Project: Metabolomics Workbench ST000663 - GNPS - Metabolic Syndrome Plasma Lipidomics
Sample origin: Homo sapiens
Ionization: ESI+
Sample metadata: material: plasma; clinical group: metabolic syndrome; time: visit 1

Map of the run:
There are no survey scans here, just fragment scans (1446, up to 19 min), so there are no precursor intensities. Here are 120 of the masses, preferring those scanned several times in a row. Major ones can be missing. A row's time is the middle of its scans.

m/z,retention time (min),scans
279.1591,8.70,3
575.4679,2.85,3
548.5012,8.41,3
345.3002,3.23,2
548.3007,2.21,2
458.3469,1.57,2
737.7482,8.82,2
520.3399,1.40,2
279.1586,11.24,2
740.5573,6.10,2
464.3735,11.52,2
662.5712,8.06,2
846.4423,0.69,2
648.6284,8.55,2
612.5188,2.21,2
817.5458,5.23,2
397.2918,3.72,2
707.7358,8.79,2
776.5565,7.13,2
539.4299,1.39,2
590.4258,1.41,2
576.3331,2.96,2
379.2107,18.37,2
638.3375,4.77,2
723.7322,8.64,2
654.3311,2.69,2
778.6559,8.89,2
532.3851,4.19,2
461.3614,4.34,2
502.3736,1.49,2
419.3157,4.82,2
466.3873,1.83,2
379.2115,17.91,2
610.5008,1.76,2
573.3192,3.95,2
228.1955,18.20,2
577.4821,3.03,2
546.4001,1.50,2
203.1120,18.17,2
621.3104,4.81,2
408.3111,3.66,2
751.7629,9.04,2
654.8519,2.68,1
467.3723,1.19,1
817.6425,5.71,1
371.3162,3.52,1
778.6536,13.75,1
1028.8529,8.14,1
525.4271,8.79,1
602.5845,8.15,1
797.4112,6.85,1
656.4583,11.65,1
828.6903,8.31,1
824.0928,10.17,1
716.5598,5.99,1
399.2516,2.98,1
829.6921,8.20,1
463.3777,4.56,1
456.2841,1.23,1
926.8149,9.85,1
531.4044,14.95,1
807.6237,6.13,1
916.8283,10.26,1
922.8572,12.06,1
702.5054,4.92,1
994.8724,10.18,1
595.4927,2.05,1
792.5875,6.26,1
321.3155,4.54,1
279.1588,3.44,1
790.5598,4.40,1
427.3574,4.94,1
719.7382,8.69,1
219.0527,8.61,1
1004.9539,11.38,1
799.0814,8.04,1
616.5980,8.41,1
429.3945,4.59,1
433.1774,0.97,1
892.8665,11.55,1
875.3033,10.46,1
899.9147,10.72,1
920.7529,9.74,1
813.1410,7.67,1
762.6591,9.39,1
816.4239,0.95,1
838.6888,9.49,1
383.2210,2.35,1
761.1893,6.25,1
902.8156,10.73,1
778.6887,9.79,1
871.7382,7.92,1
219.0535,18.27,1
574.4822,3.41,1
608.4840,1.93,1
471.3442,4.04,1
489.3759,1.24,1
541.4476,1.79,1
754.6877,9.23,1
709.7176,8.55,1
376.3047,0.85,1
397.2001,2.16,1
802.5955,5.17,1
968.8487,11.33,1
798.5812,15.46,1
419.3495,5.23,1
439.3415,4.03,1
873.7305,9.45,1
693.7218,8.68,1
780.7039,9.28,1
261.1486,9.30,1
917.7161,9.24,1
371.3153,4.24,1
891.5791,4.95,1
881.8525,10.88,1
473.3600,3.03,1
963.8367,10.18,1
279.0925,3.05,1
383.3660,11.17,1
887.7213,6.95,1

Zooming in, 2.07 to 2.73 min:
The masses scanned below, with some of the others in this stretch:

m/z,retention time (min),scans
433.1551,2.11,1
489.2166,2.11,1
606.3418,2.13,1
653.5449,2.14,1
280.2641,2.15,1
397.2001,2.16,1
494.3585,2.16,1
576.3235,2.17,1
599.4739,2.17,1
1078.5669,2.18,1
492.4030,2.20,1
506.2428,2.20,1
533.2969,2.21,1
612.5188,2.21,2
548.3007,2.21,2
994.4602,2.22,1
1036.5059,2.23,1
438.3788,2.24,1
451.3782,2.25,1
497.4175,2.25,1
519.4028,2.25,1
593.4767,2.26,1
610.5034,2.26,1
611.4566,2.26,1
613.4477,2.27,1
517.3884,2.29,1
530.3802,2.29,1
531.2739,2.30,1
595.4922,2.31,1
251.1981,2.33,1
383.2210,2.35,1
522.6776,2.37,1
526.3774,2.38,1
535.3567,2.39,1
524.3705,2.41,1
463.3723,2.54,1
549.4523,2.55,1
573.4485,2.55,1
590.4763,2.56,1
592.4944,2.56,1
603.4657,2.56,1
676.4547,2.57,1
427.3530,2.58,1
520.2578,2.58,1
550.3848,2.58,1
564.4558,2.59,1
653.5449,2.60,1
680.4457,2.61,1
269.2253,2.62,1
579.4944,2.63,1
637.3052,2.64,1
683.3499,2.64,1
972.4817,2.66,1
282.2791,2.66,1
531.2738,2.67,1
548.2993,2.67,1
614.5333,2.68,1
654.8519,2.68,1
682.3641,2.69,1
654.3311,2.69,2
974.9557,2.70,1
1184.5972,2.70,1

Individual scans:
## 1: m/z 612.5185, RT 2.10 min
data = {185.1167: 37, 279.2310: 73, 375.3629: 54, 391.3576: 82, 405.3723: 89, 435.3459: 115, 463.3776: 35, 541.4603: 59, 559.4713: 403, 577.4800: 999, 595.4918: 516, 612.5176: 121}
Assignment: Ion C36H70NO6+, likely [M+NH4]+ of C36H66O6; structure open.

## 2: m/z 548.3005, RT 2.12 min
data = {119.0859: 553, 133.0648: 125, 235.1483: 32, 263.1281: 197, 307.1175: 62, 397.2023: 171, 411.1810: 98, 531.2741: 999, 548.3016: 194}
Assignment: Ion C33H42NO6+, likely [M+NH4]+ of C33H38O6; structure open. (p = 0.90).
Peaks:
548.3016 = precursor
531.2741 = C33H39O6+ (loss of NH3)
411.1810 = C24H27O6+
397.2023 = C24H29O5+
307.1175 = C16H19O6+
263.1281 = C15H19O4+
133.0648 = C9H9O+
119.0859 = C9H11+

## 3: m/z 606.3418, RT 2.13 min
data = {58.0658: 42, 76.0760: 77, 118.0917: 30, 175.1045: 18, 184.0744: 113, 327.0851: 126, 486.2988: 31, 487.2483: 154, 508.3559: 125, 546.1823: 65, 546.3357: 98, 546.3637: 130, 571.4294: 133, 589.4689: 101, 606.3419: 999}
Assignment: Small ions: 76.0760 C3H10NO+, 58.0658 C3H8N+. No confident formula. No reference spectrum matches.

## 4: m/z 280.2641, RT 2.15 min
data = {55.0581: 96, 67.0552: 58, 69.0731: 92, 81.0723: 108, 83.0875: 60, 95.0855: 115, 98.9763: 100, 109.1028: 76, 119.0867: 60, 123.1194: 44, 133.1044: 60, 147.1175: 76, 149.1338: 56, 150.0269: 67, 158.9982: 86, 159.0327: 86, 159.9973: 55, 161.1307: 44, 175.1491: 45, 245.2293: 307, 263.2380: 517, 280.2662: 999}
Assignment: Losses from the precursor: NH3 to 263.2380, H2O + NH3 to 245.2293. Small ions: 95.0855 C7H11+, 67.0552 C5H7+. No confident formula. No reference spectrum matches.

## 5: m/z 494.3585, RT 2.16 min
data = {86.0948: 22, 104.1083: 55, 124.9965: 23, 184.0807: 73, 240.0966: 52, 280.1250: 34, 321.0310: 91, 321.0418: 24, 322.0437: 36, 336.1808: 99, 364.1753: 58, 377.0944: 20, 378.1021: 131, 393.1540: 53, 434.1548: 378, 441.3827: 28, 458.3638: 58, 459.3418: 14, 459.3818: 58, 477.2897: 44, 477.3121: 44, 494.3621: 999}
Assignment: Ion formula probably C25H53NO6P+. This scan alone may not settle the call.

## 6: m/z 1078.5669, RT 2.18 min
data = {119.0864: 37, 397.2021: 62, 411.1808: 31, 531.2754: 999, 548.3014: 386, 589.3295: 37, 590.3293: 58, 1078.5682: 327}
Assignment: Elutes with scan 2, and the two masses fit one molecule, C33H38O6, as [M+NH4]+ there and [2M+NH4]+ here. The ion is then C66H80NO12+.

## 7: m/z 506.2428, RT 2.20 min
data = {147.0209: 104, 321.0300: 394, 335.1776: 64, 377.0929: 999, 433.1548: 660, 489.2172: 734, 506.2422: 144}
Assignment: Ion C23H42NO7P2+, likely [M+NH4]+ of C23H38O7P2; structure open. (p = 0.81).
Possible structures for C23H38O7P2 [M+NH4]+ (probability):
CC(C)(C)c1cc(C(C)(C)C)c(OP2OCC3(CO2)COP(=O)(O)OC3)c(C(C)(C)C)c1 (in silico), p=18%
something else, p=82%
Peaks:
506.2422 = precursor
489.2172 = C23H39O7P2+ (loss of NH3)
433.1548 = C19H31O7P2+ (loss of C4H11N)
377.0929 = C15H23O7P2+
335.1776 = C19H28O3P+
321.0300 = C11H15O7P2+
147.0209 = C5H8O3P+

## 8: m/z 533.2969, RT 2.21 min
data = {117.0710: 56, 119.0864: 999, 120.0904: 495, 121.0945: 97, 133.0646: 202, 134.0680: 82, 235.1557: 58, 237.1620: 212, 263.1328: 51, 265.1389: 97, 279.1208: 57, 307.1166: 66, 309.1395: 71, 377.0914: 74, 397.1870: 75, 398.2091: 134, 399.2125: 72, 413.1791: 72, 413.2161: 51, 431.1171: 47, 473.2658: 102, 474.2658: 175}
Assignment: Small ions: 119.0864 C9H11+, 117.0710 C9H9+. No confident formula. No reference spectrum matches.

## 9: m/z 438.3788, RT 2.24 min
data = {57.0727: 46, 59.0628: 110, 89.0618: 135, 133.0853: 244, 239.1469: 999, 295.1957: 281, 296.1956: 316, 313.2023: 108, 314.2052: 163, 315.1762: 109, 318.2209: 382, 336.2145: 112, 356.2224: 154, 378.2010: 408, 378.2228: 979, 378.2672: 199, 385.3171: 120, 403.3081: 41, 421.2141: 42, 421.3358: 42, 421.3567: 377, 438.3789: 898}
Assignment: Ion formula C23H52NO6+; adduct and structure open. This scan alone may not settle the call.

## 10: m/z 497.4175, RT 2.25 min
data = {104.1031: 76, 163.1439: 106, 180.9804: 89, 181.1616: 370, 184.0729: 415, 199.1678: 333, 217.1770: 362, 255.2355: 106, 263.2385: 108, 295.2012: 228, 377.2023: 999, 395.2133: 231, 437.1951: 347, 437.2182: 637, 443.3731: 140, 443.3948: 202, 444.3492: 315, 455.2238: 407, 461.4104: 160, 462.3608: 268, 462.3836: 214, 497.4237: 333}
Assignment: Losses from the precursor: H2O + NH3 to 462.3836. Small ions: 163.1439 C7H19N2O2+. No confident formula. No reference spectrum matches.

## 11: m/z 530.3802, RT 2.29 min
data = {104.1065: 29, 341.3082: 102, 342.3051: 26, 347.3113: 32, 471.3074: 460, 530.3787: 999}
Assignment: Losses from the precursor: C3H9N to 471.3074. Small ions: 104.1065 C5H14NO+. No confident formula. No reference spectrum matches.

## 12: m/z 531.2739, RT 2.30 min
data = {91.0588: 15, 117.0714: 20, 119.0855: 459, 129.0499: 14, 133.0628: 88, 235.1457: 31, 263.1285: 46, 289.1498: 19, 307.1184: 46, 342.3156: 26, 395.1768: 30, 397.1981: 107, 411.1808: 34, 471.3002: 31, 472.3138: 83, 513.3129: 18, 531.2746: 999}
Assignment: Ion formula probably C33H39O6+. This ion alone may not settle the call. (p = 0.86).
Peaks:
531.2746 = precursor
411.1808 = C24H27O6+
397.1981 = C31H25+
307.1184 = C16H19O6+
263.1285 = C15H19O4+
119.0855 = C9H11+

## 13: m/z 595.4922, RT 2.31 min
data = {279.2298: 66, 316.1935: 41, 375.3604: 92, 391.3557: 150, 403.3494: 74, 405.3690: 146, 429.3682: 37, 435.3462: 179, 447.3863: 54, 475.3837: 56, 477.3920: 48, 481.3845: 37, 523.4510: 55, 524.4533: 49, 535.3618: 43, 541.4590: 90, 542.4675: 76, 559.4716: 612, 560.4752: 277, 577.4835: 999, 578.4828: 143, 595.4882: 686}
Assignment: Losses from the precursor: H2O to 577.4835, 2 H2O to 559.4716. No confident formula. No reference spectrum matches.

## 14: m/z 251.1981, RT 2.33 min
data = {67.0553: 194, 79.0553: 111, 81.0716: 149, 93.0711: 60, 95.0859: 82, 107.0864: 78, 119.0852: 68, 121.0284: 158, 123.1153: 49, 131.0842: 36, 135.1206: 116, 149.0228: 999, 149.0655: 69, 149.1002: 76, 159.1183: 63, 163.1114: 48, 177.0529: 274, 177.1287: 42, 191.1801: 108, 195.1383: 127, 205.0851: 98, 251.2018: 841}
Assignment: Ion formula probably C16H27O2+.

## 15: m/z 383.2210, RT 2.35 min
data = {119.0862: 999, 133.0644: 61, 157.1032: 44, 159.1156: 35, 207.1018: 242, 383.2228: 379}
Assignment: Ion formula C24H31O4+; adduct and structure open. (p = 0.94).
Peaks:
383.2228 = precursor
207.1018 = C12H15O3+
133.0644 = C9H9O+
119.0862 = C9H11+

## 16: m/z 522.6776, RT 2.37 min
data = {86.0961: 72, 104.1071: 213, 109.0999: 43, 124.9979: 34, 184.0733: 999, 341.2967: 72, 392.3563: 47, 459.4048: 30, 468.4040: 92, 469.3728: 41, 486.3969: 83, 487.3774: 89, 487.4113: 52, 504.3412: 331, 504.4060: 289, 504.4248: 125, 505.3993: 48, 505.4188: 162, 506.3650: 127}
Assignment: Small ions: 104.1071 C5H14NO+, 86.0961 C5H12N+. Often a marker: 104.1071 (choline); isomers are possible. No confident formula. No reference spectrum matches.

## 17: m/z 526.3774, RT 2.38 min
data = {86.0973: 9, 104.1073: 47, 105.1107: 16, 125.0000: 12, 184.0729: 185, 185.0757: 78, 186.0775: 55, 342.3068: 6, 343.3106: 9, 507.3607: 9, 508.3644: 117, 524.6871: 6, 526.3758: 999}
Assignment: Ion formula probably C26H55NO7P+. What was isolated is the M+2 isotope of that ion.

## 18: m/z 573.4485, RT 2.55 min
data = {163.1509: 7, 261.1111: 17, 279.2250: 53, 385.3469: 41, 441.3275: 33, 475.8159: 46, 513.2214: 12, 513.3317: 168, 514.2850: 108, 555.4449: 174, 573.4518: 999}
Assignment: Ion formula probably C36H61O5+. This ion alone may not settle the call.

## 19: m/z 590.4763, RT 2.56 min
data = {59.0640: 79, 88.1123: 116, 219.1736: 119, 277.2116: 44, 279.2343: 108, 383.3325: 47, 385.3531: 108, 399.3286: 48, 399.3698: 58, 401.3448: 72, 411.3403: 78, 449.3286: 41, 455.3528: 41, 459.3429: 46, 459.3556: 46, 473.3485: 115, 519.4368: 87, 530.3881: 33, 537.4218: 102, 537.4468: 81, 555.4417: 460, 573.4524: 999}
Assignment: Ion formula probably C36H64NO5+. (p = 0.77).
Peaks:
573.4524 = C36H61O5+ (loss of NH3)
555.4417 = C36H59O4+ (loss of H2O + NH3)
473.3485 = C29H47NO4+•
449.3286 = C27H45O5+
399.3286 = C27H43O2+
383.3325 = C27H43O+
219.1736 = C15H23O+

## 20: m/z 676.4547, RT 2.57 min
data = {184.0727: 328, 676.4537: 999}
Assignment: Ion C35H67NO9P+, likely [M+H]+ of C35H66NO9P; structure open. (p = 0.83). Likely class: Glycerophospholipids.
Peaks:
676.4537 = precursor
184.0727 = C5H15NO4P+

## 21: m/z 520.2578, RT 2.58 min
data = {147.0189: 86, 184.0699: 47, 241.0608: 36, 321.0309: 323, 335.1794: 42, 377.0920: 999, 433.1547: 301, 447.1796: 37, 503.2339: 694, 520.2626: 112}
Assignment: Losses from the precursor: NH3 to 503.2339. Ranked ion formulas (unconfirmed): C29H38F3NO2P+, score 0.14. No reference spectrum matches.

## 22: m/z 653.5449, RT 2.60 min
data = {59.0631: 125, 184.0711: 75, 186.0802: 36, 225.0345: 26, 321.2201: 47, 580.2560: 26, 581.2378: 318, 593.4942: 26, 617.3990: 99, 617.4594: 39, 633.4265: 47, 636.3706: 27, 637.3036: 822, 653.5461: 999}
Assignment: Ion formula probably C38H73N2O6+. This ion alone may not settle the call.

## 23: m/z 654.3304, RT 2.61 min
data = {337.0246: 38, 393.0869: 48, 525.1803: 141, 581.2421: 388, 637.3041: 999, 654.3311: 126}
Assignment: Tentatively CC(C)(C)c1ccc(OP2(=O)OCC3(CO2)COP(=O)(Oc2ccc(C(C)(C)C)cc2C(C)(C)C)OC3)c(C(C)(C)C)c1 (C33H50O8P2, [M+NH4]+). (p = 0.63).
Possible structures for C33H50O8P2 [M+NH4]+ (probability):
CC(C)(C)c1ccc(OP2(=O)OCC3(CO2)COP(=O)(Oc2ccc(C(C)(C)C)cc2C(C)(C)C)OC3)c(C(C)(C)C)c1, p=63%
something else, p=37%
Peaks:
654.3311 = precursor
637.3041 = C33H51O8P2+ (loss of NH3)
581.2421 = C29H43O8P2+ (loss of C4H11N)
525.1803 = C25H35O8P2+
393.0869 = C15H23O8P2+

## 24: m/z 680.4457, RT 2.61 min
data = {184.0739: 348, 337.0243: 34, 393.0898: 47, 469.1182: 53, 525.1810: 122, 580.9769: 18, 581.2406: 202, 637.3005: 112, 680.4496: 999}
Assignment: Ion formula probably C34H67NO10P+.

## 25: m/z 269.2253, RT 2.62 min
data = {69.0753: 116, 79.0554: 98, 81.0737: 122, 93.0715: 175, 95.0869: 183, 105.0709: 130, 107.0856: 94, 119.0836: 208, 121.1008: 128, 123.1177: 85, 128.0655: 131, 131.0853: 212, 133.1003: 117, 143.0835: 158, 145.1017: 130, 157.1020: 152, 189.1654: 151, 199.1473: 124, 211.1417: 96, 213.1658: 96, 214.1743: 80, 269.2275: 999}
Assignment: Ion formula C20H29+; adduct and structure open.

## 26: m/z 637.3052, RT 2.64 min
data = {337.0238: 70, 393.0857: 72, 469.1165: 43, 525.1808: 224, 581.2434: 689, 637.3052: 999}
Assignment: Comes out with scan 23, and together they fit one molecule, C33H50O8P2, as [M+NH4]+ there and [M+H]+ here. The ion is then C33H51O8P2+.
Peaks:
637.3052 = precursor
581.2434 = C29H43O8P2+ (loss of C4H8)
525.1808 = C25H35O8P2+
469.1165 = C21H27O8P2+
393.0857 = C15H23O8P2+
337.0238 = C11H15O8P2+

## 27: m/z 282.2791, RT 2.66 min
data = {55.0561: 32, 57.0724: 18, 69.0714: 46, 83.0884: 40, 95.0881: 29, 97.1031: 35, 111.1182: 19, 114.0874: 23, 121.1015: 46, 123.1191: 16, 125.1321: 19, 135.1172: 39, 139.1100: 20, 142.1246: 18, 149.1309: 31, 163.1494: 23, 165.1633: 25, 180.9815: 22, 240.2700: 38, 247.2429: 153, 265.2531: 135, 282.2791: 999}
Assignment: Ion C18H36NO+, likely [M+H]+ of C18H35NO; structure open. (p = 0.90). Likely class: Fatty Acyls.
Peaks:
282.2791 = precursor
265.2531 = C18H33O+ (loss of NH3)
247.2429 = C18H31+ (loss of H2O + NH3)
240.2700 = C16H34N+ (loss of C2H2O)
165.1633 = C12H21+
135.1172 = C10H15+
125.1321 = C9H17+
121.1015 = C9H13+

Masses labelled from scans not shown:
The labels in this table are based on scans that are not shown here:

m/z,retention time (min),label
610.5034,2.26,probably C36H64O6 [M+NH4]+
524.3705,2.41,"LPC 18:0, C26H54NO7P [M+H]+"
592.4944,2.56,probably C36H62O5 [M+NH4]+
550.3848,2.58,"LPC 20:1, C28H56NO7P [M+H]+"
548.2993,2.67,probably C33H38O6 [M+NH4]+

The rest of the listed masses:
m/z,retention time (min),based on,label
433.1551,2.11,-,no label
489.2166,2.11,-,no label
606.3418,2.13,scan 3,no label
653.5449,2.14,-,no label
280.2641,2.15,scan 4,no label
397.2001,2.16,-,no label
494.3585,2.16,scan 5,tentatively C25H53NO6P+
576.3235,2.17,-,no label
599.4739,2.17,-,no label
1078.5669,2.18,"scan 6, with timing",probably [2M+NH4]+ of the molecule that gives 548.3007 (C33H38O6)
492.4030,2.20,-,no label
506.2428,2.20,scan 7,probably C23H38O7P2 [M+NH4]+
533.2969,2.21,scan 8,no label
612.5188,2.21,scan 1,probably C36H66O6 [M+NH4]+
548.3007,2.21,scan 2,probably C33H38O6 [M+NH4]+
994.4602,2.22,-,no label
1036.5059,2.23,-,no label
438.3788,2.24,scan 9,probably C23H52NO6+
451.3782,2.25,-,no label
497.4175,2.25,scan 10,no label
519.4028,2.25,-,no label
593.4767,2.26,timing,probably [M+H]+ of the molecule that gives 610.5034 (C36H64O6)
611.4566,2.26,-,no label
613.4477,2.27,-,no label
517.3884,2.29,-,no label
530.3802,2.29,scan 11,no label
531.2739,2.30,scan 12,tentatively C33H39O6+
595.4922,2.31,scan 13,no label
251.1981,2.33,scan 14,tentatively C16H27O2+
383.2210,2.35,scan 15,C24H31O4+
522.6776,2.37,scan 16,no label
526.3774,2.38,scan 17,perhaps an isotope peak of C26H55NO7P+
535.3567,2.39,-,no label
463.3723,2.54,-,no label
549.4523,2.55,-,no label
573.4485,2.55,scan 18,tentatively C36H61O5+
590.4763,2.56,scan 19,tentatively C36H64NO5+
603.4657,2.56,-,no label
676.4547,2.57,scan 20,probably C35H66NO9P [M+H]+
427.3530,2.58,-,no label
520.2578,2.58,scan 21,no label
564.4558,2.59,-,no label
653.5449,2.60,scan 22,tentatively C38H73N2O6+
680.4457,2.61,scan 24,tentatively C34H67NO10P+
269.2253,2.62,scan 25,probably C20H29+
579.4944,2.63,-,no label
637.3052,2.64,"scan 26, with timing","probably [M+H]+ of the molecule that gives 654.3311 (C33H50O8P2), usually a lab contaminant"
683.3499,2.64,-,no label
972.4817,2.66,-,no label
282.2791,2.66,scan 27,probably C18H35NO [M+H]+
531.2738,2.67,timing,probably [M+H]+ of the molecule that gives 548.2993 (C33H38O6)
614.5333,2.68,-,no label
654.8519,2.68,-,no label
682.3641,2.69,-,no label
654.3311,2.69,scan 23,"tentatively CC(C)(C)c1ccc(OP2(=O)OCC3(CO2)COP(=O)(Oc2ccc(C(C)(C)C)cc2C(C)(C)C)OC3)c(C(C)(C)C)c1, C33H50O8P2 [M+NH4]+, usually a lab contaminant"
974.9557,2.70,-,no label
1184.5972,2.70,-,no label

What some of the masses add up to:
- At 2.21 min, 2 masses probably come from one molecule, C33H38O6: 548.3007 [M+NH4]+ and 1078.5669 [2M+NH4]+.
- At 2.26 min, 2 masses probably come from one molecule, C36H64O6: 610.5034 [M+NH4]+ and 593.4767 [M+H]+.
- At 2.67 min, 2 masses probably come from one molecule, C33H38O6: 548.2993 [M+NH4]+ and 531.2738 [M+H]+.
- At 2.69 min, 2 masses probably come from one molecule, tentatively CC(C)(C)c1ccc(OP2(=O)OCC3(CO2)COP(=O)(Oc2ccc(C(C)(C)C)cc2C(C)(C)C)OC3)c(C(C)(C)C)c1 (C33H50O8P2), usually a lab contaminant: 654.3311 [M+NH4]+ and 637.3052 [M+H]+.